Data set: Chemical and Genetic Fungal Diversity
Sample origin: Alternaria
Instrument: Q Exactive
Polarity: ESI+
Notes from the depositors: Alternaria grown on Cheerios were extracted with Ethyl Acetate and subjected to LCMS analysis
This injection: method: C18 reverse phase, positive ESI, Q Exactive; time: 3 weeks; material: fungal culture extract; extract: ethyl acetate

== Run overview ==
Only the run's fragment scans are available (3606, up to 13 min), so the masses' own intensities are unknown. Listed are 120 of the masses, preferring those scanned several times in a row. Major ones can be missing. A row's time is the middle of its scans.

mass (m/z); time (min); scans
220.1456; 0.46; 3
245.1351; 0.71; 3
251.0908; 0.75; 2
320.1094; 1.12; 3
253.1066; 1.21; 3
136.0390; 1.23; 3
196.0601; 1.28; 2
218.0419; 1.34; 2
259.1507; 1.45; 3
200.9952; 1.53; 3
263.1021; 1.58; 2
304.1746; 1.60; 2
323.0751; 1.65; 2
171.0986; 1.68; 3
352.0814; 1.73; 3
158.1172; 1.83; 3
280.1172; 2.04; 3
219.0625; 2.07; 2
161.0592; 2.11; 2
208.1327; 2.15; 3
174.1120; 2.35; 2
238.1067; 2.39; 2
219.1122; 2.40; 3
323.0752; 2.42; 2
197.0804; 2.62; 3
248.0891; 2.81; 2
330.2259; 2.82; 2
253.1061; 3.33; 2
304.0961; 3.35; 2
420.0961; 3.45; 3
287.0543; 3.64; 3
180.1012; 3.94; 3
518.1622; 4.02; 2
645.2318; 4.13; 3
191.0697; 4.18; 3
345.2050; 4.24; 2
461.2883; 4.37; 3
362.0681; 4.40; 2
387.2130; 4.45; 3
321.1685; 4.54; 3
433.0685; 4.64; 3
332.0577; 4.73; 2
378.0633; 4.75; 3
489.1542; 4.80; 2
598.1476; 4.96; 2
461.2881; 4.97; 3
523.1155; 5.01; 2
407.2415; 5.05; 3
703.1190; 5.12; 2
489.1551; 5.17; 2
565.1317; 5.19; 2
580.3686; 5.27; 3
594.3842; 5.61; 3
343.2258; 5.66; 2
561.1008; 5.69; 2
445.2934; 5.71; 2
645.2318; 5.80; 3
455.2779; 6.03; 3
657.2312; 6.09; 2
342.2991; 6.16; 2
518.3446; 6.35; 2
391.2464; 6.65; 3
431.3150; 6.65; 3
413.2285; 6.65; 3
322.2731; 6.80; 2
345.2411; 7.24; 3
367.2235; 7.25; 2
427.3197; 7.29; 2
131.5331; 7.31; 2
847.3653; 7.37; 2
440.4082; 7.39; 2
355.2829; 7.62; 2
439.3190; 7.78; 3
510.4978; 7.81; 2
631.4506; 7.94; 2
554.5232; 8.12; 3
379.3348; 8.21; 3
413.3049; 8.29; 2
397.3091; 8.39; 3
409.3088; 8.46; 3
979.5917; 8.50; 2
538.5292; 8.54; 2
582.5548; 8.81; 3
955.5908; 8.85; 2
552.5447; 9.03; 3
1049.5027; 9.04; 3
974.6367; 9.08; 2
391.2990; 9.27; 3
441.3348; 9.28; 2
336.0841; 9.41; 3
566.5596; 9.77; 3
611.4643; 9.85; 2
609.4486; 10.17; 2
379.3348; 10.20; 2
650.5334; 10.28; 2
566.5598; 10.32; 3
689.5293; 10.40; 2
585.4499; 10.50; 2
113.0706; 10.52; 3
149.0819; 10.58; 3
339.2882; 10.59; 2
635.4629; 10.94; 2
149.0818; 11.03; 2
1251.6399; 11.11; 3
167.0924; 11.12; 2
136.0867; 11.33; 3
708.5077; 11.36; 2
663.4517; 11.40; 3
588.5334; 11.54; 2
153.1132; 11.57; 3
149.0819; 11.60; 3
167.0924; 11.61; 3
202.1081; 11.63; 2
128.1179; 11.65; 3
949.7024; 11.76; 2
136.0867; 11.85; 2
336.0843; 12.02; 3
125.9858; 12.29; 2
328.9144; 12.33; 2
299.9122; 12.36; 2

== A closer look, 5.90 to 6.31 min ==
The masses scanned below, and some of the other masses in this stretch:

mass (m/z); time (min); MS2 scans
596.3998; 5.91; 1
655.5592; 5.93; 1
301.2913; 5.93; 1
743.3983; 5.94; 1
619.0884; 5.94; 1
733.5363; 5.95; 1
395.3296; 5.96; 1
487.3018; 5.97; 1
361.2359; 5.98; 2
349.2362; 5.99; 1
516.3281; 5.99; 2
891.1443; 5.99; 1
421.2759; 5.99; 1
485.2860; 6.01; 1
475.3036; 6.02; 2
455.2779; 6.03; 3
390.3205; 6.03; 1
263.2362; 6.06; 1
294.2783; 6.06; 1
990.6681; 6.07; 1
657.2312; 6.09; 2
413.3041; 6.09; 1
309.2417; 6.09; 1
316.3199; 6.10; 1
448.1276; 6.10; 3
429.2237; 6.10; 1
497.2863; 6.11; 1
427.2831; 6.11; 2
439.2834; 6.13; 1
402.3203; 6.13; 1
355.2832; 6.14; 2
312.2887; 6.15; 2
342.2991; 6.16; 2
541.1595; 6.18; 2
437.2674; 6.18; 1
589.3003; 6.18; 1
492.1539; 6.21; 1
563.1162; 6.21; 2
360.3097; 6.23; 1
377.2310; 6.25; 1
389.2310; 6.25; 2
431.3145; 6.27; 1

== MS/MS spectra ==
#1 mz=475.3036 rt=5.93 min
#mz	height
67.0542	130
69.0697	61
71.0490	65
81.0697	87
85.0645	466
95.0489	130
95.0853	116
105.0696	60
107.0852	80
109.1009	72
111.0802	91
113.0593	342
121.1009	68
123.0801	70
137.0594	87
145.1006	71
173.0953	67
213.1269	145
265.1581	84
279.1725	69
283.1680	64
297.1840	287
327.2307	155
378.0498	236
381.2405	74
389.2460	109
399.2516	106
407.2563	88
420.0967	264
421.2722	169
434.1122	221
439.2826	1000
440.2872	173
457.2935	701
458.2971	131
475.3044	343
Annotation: The ion is C28H43O6+.
Peak assignments:
475.3044 precursor
457.2935 C28H41O5+ (loss of H2O)
439.2826 C28H39O4+ (loss of 2 H2O)
421.2722 C28H37O3+ (loss of 3 H2O)
407.2563 C27H35O3+
399.2516 C25H35O4+ (loss of C3H8O2)
389.2460 C27H33O2+
381.2405 C25H33O3+
327.2307 C22H31O2+
297.1840 C20H25O2+
283.1680 C19H23O2+
213.1269 C15H17O+
173.0953 C12H13O+
145.1006 C11H13+
137.0594 C8H9O2+
123.0801 C8H11O+
121.1009 C9H13+
113.0593 C6H9O2+
111.0802 C7H11O+
109.1009 C8H13+
107.0852 C8H11+
105.0696 C8H9+
95.0853 C7H11+
95.0489 C6H7O+
85.0645 C5H9O+
81.0697 C6H9+
71.0490 C4H7O+
69.0697 C5H9+
67.0542 C5H7+

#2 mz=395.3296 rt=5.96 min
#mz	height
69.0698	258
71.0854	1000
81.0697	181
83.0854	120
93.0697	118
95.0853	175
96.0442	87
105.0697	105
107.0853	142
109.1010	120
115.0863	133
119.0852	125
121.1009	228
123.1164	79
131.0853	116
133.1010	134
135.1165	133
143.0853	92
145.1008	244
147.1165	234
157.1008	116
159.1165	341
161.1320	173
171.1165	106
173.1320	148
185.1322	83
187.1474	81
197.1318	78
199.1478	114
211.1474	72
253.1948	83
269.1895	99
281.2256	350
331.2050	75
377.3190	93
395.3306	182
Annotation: C28H43O+; most likely C28H46O3 as [M+H-2H2O]+. No structure assigned. Likely class: Steroids and steroid derivatives.
Peak assignments:
395.3306 precursor
377.3190 C28H41+ (loss of H2O)
281.2256 C21H29+
269.1895 C19H25O+
253.1948 C19H25+
211.1474 C16H19+
199.1478 C15H19+
197.1318 C15H17+
187.1474 C14H19+
185.1322 C14H17+
173.1320 C13H17+
171.1165 C13H15+
161.1320 C12H17+
159.1165 C12H15+
157.1008 C12H13+
147.1165 C11H15+
145.1008 C11H13+
143.0853 C11H11+
135.1165 C10H15+
133.1010 C10H13+
131.0853 C10H11+
123.1164 C9H15+
121.1009 C9H13+
119.0852 C9H11+
109.1010 C8H13+
107.0853 C8H11+
105.0697 C8H9+
95.0853 C7H11+
93.0697 C7H9+
83.0854 C6H11+
81.0697 C6H9+
71.0854 C5H11+
69.0698 C5H9+

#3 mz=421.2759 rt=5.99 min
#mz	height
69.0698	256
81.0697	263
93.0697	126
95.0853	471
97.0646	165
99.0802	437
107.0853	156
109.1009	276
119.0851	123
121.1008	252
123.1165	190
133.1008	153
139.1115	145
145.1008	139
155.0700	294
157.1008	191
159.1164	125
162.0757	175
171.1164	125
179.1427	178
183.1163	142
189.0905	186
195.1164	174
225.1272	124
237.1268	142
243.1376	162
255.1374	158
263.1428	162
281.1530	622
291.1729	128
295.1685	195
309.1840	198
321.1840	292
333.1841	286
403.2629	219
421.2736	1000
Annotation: By mass alone: 171.1164 C13H15+, 162.0757 C6H12NO4+, 159.1164 C12H15+, 157.1008 C12H13+, 155.0700 C8H11O3+, 145.1008 C11H13+, 139.1115 C9H15O+, 133.1008 C10H13+, 123.1165 C9H15+, 121.1008 C9H13+, 119.0851 C9H11+, 109.1009 C8H13+, 107.0853 C8H11+, 99.0802 C6H11O+, 97.0646 C6H9O+, 95.0853 C7H11+, 93.0697 C7H9+, 81.0697 C6H9+, 69.0698 C5H9+. Formula: undetermined. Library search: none.

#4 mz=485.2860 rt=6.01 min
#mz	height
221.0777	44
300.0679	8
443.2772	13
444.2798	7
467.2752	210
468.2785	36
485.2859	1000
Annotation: C27H42NaO6+; most likely C27H42O6 as [M+Na]+. No structure assigned. Likely class: Steroids and steroid derivatives.
Structure candidates for C27H42O6 [M+Na]+, most likely first:
3-dehydroecdysone, CC(C(O)CCC(C)(C)O)C1CCC2(O)C3=CC(=O)C4CC(=O)C(O)CC4(C)C3CCC12C: 0.15
Podecdysone B, CC(C)(O)CCC(O)C(C)(O)C1CC=C2C3=C(CCC21C)C1(C)CC(O)C(O)CC1C(=O)C3: 0.07
shidasterone, CC1(C)CCC(C(C)(O)C2CCC3(O)C4=CC(=O)C5CC(O)C(O)CC5(C)C4CCC23C)O1: 0.06
not listed: 0.72
Peak assignments:
485.2859 precursor
467.2752 C27H40NaO5+ (loss of H2O)
443.2772 C27H39O5+
221.0777 C10H14NaO4+

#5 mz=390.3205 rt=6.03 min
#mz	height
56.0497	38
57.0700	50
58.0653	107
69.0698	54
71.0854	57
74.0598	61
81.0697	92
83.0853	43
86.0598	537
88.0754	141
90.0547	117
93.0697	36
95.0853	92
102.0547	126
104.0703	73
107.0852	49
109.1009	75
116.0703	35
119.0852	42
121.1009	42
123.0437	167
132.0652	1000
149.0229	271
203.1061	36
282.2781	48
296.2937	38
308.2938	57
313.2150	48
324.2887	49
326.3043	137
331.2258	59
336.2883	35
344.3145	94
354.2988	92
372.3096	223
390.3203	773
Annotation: C21H44NO5+; most likely C21H43NO5 as [M+H]+. No structure assigned.
Peak assignments:
390.3203 precursor
372.3096 C21H42NO4+ (loss of H2O)
354.2988 C21H40NO3+ (loss of 2 H2O)
344.3145 C20H42NO3+ (loss of CH2O2)
326.3043 C20H40NO2+ (loss of CH2O2 + H2O)
324.2887 C20H38NO2+
308.2938 C20H38NO+
282.2781 C18H36NO+
132.0652 C5H10NO3+
123.0437 C7H7O2+
121.1009 C9H13+
119.0852 C9H11+
109.1009 C8H13+
107.0852 C8H11+
104.0703 C4H10NO2+
102.0547 C4H8NO2+
95.0853 C7H11+
90.0547 C3H8NO2+
88.0754 C4H10NO+
86.0598 C4H8NO+
83.0853 C6H11+
81.0697 C6H9+
74.0598 C3H8NO+
71.0854 C5H11+
69.0698 C5H9+
58.0653 C3H8N+
57.0700 C4H9+

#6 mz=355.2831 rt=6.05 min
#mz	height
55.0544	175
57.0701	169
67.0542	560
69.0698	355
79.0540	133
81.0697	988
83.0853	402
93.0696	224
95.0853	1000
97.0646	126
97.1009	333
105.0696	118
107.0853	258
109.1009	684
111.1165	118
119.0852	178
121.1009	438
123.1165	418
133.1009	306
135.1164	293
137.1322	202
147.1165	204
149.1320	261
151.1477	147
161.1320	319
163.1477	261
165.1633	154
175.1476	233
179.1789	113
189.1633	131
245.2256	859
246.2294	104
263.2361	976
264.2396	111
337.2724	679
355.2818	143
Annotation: C21H39O4+; most likely C21H38O4 as [M+H]+. No structure assigned.
Peak assignments:
355.2818 precursor
337.2724 C21H37O3+ (loss of H2O)
263.2361 C18H31O+ (loss of C3H8O3)
245.2256 C18H29+
189.1633 C14H21+
179.1789 C13H23+
175.1476 C13H19+
165.1633 C12H21+
163.1477 C12H19+
161.1320 C12H17+
151.1477 C11H19+
149.1320 C11H17+
147.1165 C11H15+
137.1322 C10H17+
135.1164 C10H15+
133.1009 C10H13+
123.1165 C9H15+
121.1009 C9H13+
119.0852 C9H11+
111.1165 C8H15+
109.1009 C8H13+
107.0853 C8H11+
105.0696 C8H9+
97.1009 C7H13+
97.0646 C6H9O+
95.0853 C7H11+
93.0696 C7H9+
83.0853 C6H11+
81.0697 C6H9+
79.0540 C6H7+
69.0698 C5H9+
67.0542 C5H7+
57.0701 C4H9+
55.0544 C4H7+

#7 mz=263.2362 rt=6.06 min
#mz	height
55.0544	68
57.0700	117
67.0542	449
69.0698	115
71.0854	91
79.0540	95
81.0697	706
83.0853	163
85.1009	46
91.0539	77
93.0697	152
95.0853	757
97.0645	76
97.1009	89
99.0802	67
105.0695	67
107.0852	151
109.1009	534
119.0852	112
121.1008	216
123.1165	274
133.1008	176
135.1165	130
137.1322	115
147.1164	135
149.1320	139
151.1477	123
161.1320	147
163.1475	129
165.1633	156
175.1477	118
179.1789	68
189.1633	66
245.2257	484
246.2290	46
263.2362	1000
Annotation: The ion is C18H31O+. Likely class: Fatty Acyls.
Peak assignments:
263.2362 precursor
245.2257 C18H29+ (loss of H2O)
189.1633 C14H21+ (loss of C4H10O)
179.1789 C13H23+ (loss of C5H8O)
175.1477 C13H19+ (loss of C5H12O)
165.1633 C12H21+ (loss of C6H10O)
163.1475 C12H19+
161.1320 C12H17+
151.1477 C11H19+
149.1320 C11H17+
147.1164 C11H15+
137.1322 C10H17+
135.1165 C10H15+
133.1008 C10H13+
123.1165 C9H15+
121.1008 C9H13+
119.0852 C9H11+
109.1009 C8H13+
107.0852 C8H11+
105.0695 C8H9+
99.0802 C6H11O+
97.1009 C7H13+
97.0645 C6H9O+
95.0853 C7H11+
93.0697 C7H9+
91.0539 C7H7+
85.1009 C6H13+
83.0853 C6H11+
81.0697 C6H9+
79.0540 C6H7+
71.0854 C5H11+
69.0698 C5H9+
67.0542 C5H7+
57.0700 C4H9+
55.0544 C4H7+

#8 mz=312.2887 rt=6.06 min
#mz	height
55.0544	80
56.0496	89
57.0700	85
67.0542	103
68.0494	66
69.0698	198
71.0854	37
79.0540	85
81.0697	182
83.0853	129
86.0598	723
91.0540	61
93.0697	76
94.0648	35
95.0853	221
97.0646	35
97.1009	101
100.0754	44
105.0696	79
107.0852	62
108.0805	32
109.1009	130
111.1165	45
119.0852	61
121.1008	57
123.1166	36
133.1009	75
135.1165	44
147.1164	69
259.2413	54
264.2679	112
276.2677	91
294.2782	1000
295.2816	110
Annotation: The ion is C19H38NO2+.
Peak assignments:
294.2782 C19H36NO+ (loss of H2O)
276.2677 C19H34N+ (loss of 2 H2O)
264.2679 C18H34N+ (loss of CH4O2)
259.2413 C19H31+ (loss of 2 H2O + NH3)
147.1164 C11H15+
135.1165 C10H15+
133.1009 C10H13+
121.1008 C9H13+
119.0852 C9H11+
111.1165 C8H15+
109.1009 C8H13+
107.0852 C8H11+
105.0696 C8H9+
100.0754 C5H10NO+
97.1009 C7H13+
95.0853 C7H11+
93.0697 C7H9+
91.0540 C7H7+
86.0598 C4H8NO+
83.0853 C6H11+
81.0697 C6H9+
79.0540 C6H7+
69.0698 C5H9+
68.0494 C4H6N+
67.0542 C5H7+
57.0700 C4H9+
56.0496 C3H6N+
55.0544 C4H7+

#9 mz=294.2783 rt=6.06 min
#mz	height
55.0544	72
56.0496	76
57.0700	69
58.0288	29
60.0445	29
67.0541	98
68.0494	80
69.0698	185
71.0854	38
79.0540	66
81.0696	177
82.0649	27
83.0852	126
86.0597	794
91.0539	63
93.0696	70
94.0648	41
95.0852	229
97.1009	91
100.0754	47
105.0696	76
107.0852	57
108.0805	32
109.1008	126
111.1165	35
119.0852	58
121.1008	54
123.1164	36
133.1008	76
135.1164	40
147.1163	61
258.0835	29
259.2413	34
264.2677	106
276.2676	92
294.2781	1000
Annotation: The ion is C19H36NO+.
Peak assignments:
294.2781 precursor
276.2676 C19H34N+ (loss of H2O)
264.2677 C18H34N+ (loss of CH2O)
259.2413 C19H31+ (loss of H2O + NH3)
147.1163 C11H15+
135.1164 C10H15+
133.1008 C10H13+
123.1164 C9H15+
121.1008 C9H13+
119.0852 C9H11+
111.1165 C8H15+
109.1008 C8H13+
108.0805 C7H10N+
107.0852 C8H11+
105.0696 C8H9+
100.0754 C5H10NO+
97.1009 C7H13+
95.0852 C7H11+
94.0648 C6H8N+
93.0696 C7H9+
91.0539 C7H7+
86.0597 C4H8NO+
83.0852 C6H11+
81.0696 C6H9+
79.0540 C6H7+
71.0854 C5H11+
69.0698 C5H9+
68.0494 C4H6N+
67.0541 C5H7+
57.0700 C4H9+
56.0496 C3H6N+
55.0544 C4H7+

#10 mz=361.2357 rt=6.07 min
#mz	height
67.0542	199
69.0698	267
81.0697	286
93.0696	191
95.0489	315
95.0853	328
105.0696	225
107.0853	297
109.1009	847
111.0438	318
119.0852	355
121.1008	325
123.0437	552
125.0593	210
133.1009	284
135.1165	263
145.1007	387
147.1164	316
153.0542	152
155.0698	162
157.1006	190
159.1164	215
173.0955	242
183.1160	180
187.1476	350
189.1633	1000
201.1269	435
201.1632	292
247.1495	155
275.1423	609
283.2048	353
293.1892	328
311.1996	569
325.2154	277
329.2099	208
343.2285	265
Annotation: The ion is C22H33O4+. Likely class: Prenol lipids.
Peak assignments:
329.2099 C21H29O3+ (loss of CH4O)
325.2154 C22H29O2+ (loss of 2 H2O)
311.1996 C21H27O2+
293.1892 C21H25O+
283.2048 C20H27O+ (loss of C2H6O3)
201.1632 C15H21+
201.1269 C14H17O+
189.1633 C14H21+
187.1476 C14H19+
183.1160 C14H15+
173.0955 C12H13O+
159.1164 C12H15+
157.1006 C12H13+
155.0698 C8H11O3+
153.0542 C8H9O3+
147.1164 C11H15+
145.1007 C11H13+
135.1165 C10H15+
133.1009 C10H13+
125.0593 C7H9O2+
123.0437 C7H7O2+
121.1008 C9H13+
119.0852 C9H11+
111.0438 C6H7O2+
109.1009 C8H13+
107.0853 C8H11+
105.0696 C8H9+
95.0853 C7H11+
95.0489 C6H7O+
93.0696 C7H9+
81.0697 C6H9+
69.0698 C5H9+
67.0542 C5H7+

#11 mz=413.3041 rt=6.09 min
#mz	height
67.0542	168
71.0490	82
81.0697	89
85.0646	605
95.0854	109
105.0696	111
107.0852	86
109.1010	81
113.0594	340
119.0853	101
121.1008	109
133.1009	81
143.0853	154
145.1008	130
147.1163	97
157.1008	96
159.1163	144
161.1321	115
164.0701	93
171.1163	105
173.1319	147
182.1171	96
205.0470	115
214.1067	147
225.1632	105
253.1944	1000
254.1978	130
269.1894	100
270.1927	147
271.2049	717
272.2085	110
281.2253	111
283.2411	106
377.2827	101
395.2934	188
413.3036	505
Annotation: The ion is C27H41O3+. Likely class: Steroids and steroid derivatives.
Peak assignments:
413.3036 precursor
395.2934 C27H39O2+ (loss of H2O)
377.2827 C27H37O+ (loss of 2 H2O)
283.2411 C21H31+
281.2253 C21H29+
271.2049 C19H27O+
269.1894 C19H25O+
253.1944 C19H25+
225.1632 C17H21+
173.1319 C13H17+
171.1163 C13H15+
161.1321 C12H17+
159.1163 C12H15+
157.1008 C12H13+
147.1163 C11H15+
145.1008 C11H13+
143.0853 C11H11+
133.1009 C10H13+
121.1008 C9H13+
119.0853 C9H11+
113.0594 C6H9O2+
109.1010 C8H13+
107.0852 C8H11+
105.0696 C8H9+
95.0854 C7H11+
85.0646 C5H9O+
81.0697 C6H9+
71.0490 C4H7O+
67.0542 C5H7+

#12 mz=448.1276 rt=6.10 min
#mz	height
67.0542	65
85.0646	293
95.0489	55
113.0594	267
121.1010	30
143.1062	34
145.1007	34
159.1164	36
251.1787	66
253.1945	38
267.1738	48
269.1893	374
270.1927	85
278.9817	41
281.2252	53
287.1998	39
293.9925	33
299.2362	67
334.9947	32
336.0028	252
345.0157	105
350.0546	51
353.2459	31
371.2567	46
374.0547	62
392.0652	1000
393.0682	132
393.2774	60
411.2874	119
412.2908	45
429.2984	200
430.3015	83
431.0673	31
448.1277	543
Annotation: Precursor loses C4H8 to 392.0652. By mass alone: 113.0594 C6H9O2+, 95.0489 C6H7O+, 85.0646 C5H9O+, 67.0542 C5H7+. Tentative formulas, best first: C18H28NO8P2+, score 0.40. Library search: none.

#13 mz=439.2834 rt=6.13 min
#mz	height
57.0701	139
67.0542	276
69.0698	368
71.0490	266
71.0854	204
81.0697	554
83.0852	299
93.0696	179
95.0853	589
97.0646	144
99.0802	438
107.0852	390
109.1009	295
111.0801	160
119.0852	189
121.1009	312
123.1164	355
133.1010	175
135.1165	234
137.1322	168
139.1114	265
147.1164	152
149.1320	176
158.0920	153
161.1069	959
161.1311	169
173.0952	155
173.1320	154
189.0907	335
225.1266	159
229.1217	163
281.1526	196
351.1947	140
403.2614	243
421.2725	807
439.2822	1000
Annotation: The ion is C28H39O4+.
Peak assignments:
439.2822 precursor
421.2725 C28H37O3+ (loss of H2O)
403.2614 C28H35O2+ (loss of 2 H2O)
351.1947 C23H27O3+ (loss of C5H12O)
281.1526 C19H21O2+
229.1217 C15H17O2+
225.1266 C16H17O+
189.0907 C12H13O2+
173.1320 C13H17+
173.0952 C12H13O+
161.1311 C12H17+
149.1320 C11H17+
147.1164 C11H15+
139.1114 C9H15O+
137.1322 C10H17+
135.1165 C10H15+
133.1010 C10H13+
123.1164 C9H15+
121.1009 C9H13+
119.0852 C9H11+
111.0801 C7H11O+
109.1009 C8H13+
107.0852 C8H11+
99.0802 C6H11O+
97.0646 C6H9O+
95.0853 C7H11+
93.0696 C7H9+
83.0852 C6H11+
81.0697 C6H9+
71.0854 C5H11+
71.0490 C4H7O+
69.0698 C5H9+
67.0542 C5H7+
57.0701 C4H9+

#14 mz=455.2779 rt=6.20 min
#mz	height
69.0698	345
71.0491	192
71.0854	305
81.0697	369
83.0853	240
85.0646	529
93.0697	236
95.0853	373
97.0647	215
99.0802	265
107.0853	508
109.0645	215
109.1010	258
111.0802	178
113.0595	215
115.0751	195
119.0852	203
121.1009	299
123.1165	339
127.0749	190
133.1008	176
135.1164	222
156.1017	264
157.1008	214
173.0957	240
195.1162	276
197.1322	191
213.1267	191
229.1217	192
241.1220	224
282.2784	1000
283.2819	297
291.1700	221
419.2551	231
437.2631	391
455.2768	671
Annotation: The ion is C28H39O5+. This scan alone may not settle the call.
Peak assignments:
455.2768 precursor
241.1220 C16H17O2+
229.1217 C15H17O2+
213.1267 C15H17O+
197.1322 C15H17+
195.1162 C15H15+
173.0957 C12H13O+
157.1008 C12H13+
135.1164 C10H15+
133.1008 C10H13+
127.0749 C7H11O2+
123.1165 C9H15+
121.1009 C9H13+
119.0852 C9H11+
115.0751 C6H11O2+
113.0595 C6H9O2+
111.0802 C7H11O+
109.1010 C8H13+
109.0645 C7H9O+
107.0853 C8H11+
99.0802 C6H11O+
97.0647 C6H9O+
95.0853 C7H11+
93.0697 C7H9+
85.0646 C5H9O+
83.0853 C6H11+
81.0697 C6H9+
71.0854 C5H11+
71.0491 C4H7O+
69.0698 C5H9+

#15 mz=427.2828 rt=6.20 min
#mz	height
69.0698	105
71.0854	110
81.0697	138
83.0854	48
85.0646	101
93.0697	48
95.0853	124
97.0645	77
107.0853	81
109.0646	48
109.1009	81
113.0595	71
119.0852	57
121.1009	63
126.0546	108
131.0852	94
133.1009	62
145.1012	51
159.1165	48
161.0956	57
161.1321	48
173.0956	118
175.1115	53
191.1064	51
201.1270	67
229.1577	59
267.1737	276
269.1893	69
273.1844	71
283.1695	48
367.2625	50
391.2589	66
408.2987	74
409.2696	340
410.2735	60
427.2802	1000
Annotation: Precursor loses C2H4O2 to 367.2625. By mass alone: 161.1321 C12H17+, 159.1165 C12H15+, 145.1012 C11H13+, 133.1009 C10H13+, 131.0852 C10H11+, 126.0546 C6H8NO2+, 121.1009 C9H13+, 119.0852 C9H11+, 113.0595 C6H9O2+, 109.1009 C8H13+, 109.0646 C7H9O+, 107.0853 C8H11+, 97.0645 C6H9O+, 95.0853 C7H11+, 93.0697 C7H9+, 85.0646 C5H9O+, 83.0854 C6H11+, 81.0697 C6H9+, 71.0854 C5H11+, 69.0698 C5H9+. Formula: undetermined. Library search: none.

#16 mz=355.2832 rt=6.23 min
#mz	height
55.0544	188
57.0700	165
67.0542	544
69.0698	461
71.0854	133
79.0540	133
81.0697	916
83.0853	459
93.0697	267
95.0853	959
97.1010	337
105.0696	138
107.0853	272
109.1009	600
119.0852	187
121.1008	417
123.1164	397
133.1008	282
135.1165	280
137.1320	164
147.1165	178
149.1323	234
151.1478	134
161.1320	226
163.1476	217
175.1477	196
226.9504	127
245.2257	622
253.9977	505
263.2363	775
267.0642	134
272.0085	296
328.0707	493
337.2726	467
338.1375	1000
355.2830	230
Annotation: The ion is C21H39O4+.
Peak assignments:
355.2830 precursor
337.2726 C21H37O3+ (loss of H2O)
263.2363 C18H31O+ (loss of C3H8O3)
245.2257 C18H29+
175.1477 C13H19+
163.1476 C12H19+
161.1320 C12H17+
151.1478 C11H19+
149.1323 C11H17+
147.1165 C11H15+
137.1320 C10H17+
135.1165 C10H15+
133.1008 C10H13+
123.1164 C9H15+
121.1008 C9H13+
119.0852 C9H11+
109.1009 C8H13+
107.0853 C8H11+
105.0696 C8H9+
97.1010 C7H13+
95.0853 C7H11+
93.0697 C7H9+
83.0853 C6H11+
81.0697 C6H9+
79.0540 C6H7+
71.0854 C5H11+
69.0698 C5H9+
67.0542 C5H7+
57.0700 C4H9+
55.0544 C4H7+

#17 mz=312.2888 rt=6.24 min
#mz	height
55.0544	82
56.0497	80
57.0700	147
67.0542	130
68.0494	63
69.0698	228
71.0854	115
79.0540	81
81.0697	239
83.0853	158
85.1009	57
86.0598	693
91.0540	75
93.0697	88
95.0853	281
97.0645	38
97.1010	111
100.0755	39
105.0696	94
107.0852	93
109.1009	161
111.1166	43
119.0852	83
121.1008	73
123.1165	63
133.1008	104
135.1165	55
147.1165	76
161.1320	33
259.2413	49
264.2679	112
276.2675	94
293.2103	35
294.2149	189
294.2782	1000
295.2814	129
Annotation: Tentatively the lipid SPB 19:2;O2 (C19H37NO2, [M+H]+).
Peak assignments:
294.2782 C19H36NO+ (loss of H2O)
276.2675 C19H34N+ (loss of 2 H2O)
264.2679 C18H34N+ (loss of CH4O2)
259.2413 C19H31+ (loss of 2 H2O + NH3)
147.1165 C11H15+
135.1165 C10H15+
133.1008 C10H13+
123.1165 C9H15+
121.1008 C9H13+
119.0852 C9H11+
111.1166 C8H15+
109.1009 C8H13+
107.0852 C8H11+
105.0696 C8H9+
97.1010 C7H13+
95.0853 C7H11+
93.0697 C7H9+
91.0540 C7H7+
86.0598 C4H8NO+
85.1009 C6H13+
83.0853 C6H11+
81.0697 C6H9+
79.0540 C6H7+
71.0854 C5H11+
69.0698 C5H9+
68.0494 C4H6N+
67.0542 C5H7+
57.0700 C4H9+
56.0497 C3H6N+
55.0544 C4H7+

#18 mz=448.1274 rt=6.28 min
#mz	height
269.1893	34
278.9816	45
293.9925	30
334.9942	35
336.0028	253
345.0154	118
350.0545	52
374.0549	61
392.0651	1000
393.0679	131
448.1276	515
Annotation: Reads as metal adduct ion.

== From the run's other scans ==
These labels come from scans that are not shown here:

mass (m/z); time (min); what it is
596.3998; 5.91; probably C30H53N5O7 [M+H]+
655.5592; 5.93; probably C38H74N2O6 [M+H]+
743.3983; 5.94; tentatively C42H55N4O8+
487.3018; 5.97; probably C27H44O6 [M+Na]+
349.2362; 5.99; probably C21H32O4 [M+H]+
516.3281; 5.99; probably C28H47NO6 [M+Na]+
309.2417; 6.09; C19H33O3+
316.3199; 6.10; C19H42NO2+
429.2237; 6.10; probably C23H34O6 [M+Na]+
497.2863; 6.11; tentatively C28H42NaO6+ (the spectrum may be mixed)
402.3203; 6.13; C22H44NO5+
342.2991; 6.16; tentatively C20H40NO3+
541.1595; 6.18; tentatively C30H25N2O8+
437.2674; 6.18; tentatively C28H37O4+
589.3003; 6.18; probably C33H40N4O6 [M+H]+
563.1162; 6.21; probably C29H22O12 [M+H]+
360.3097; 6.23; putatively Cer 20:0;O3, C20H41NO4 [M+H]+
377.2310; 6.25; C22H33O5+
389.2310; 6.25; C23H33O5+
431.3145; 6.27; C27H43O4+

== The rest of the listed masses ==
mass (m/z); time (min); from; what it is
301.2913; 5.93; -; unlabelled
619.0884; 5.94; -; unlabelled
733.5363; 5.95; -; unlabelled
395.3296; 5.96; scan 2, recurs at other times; probably C28H46O3 [M+H-2H2O]+ (perhaps background, or a peak's tail)
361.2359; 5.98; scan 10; C22H33O4+
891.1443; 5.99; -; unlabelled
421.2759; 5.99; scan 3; unlabelled
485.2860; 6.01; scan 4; probably C27H42O6 [M+Na]+
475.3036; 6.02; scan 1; C28H43O6+
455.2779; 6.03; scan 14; probably C28H39O5+
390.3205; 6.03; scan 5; probably C21H43NO5 [M+H]+
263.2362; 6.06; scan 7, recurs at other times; C18H31O+ (perhaps background, or a peak's tail)
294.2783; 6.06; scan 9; C19H36NO+
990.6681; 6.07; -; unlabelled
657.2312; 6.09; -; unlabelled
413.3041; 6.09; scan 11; C27H41O3+
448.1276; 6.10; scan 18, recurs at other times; probably a metal adduct ion (perhaps background, or a peak's tail)
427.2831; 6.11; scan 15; unlabelled
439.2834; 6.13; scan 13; C28H39O4+
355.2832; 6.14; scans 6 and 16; probably C21H38O4 [M+H]+
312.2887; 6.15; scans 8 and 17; tentatively SPB 19:2;O2, C19H37NO2 [M+H]+
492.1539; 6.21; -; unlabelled